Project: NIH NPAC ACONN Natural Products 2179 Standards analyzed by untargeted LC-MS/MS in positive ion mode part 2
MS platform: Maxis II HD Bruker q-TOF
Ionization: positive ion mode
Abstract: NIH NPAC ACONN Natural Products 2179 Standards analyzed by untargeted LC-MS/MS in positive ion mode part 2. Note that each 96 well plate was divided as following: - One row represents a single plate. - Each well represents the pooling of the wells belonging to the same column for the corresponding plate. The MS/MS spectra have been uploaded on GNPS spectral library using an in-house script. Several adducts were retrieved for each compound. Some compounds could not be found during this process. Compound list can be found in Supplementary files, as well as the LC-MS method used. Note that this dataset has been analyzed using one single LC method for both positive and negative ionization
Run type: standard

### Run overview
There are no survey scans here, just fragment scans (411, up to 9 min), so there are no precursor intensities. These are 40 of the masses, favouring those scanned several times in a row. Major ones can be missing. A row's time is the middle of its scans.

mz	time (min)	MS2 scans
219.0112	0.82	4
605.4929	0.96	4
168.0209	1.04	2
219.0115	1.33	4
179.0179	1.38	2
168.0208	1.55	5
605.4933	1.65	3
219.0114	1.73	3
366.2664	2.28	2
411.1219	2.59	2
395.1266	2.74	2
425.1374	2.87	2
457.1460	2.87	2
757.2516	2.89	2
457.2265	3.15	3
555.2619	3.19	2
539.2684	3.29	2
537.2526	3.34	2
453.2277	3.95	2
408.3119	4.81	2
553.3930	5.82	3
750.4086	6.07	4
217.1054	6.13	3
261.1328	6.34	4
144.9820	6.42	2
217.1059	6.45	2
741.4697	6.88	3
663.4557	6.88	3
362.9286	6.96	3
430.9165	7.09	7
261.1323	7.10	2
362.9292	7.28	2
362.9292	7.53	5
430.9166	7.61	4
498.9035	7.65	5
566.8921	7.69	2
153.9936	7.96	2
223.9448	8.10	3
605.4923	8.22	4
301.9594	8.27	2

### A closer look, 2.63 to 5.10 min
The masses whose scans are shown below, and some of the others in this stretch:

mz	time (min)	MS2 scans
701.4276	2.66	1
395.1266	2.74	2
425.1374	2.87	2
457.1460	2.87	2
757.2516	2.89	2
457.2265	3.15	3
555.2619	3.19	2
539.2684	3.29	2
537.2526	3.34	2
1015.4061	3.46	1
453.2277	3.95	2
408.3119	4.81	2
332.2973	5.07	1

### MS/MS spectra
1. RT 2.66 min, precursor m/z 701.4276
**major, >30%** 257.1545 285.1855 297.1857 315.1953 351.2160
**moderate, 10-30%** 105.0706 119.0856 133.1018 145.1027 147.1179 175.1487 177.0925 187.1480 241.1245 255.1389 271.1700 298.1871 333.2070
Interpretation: Composition C40H61O10+; not identified further.
Structure candidates, most likely first:
- Andrographolide, C=C1CCC2C(C)(CO)C(O)CCC2(C)C1CC=C1C(=O)OCC1O as [2M+H]+: 0.26
- C=C1CCC2C(C)(CO)C(O)CCC2(C)C1CC(O)C1=CCOC1=O as [2M+H]+: 0.17
- C=C1CCC2C(C)(CO)C(O)CCC2(C)C1CC=C1C(=O)OCC1OC(=O)C(=CCO)C(O)CC1C(=C)CCC2C(C)(CO)C(O)CCC12C as [M+H]+: 0.15
- 14-deoxy-11-hydroxyandrographolide, C=C1CCC2C(C)(CO)C(O)CCC2(C)C1C(O)CC1=CCOC1=O as [2M+H]+: 0.07
- CC12CCC3C(C)(CO)C(O)CCC3(C)C1CC(C1=CCOC1=O)O2 as [2M+H]+: 0.05
- not listed: 0.30

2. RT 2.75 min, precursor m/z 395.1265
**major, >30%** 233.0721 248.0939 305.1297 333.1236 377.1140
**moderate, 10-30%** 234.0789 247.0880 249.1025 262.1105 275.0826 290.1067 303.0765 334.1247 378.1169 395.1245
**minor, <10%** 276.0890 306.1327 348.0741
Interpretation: Likely formula C21H18N2O6 ([M+H]+, ion C21H19N2O6+). Class: Camptothecins.

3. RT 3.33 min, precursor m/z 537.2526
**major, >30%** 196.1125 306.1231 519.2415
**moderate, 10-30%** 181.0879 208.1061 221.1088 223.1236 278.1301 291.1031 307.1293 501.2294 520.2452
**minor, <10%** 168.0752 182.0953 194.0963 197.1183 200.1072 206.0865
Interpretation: Likely formula C32H32N4O4 ([M+H]+, ion C32H33N4O4+).

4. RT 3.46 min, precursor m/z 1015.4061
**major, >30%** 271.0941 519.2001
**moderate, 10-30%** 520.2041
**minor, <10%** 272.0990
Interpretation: Composition C56H64NaO16+; not identified further.

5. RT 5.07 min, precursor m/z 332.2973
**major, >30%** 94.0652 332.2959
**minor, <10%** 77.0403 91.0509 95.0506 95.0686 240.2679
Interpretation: Composition C22H38NO+; not identified further.

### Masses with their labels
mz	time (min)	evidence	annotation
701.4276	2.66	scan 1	C40H61O10+
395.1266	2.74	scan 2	probably C21H18N2O6 [M+H]+
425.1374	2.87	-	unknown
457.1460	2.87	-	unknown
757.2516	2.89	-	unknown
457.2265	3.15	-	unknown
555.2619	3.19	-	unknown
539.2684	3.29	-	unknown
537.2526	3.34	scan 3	probably C32H32N4O4 [M+H]+
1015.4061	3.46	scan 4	C56H64NaO16+
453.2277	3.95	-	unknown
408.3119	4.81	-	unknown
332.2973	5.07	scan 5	C22H38NO+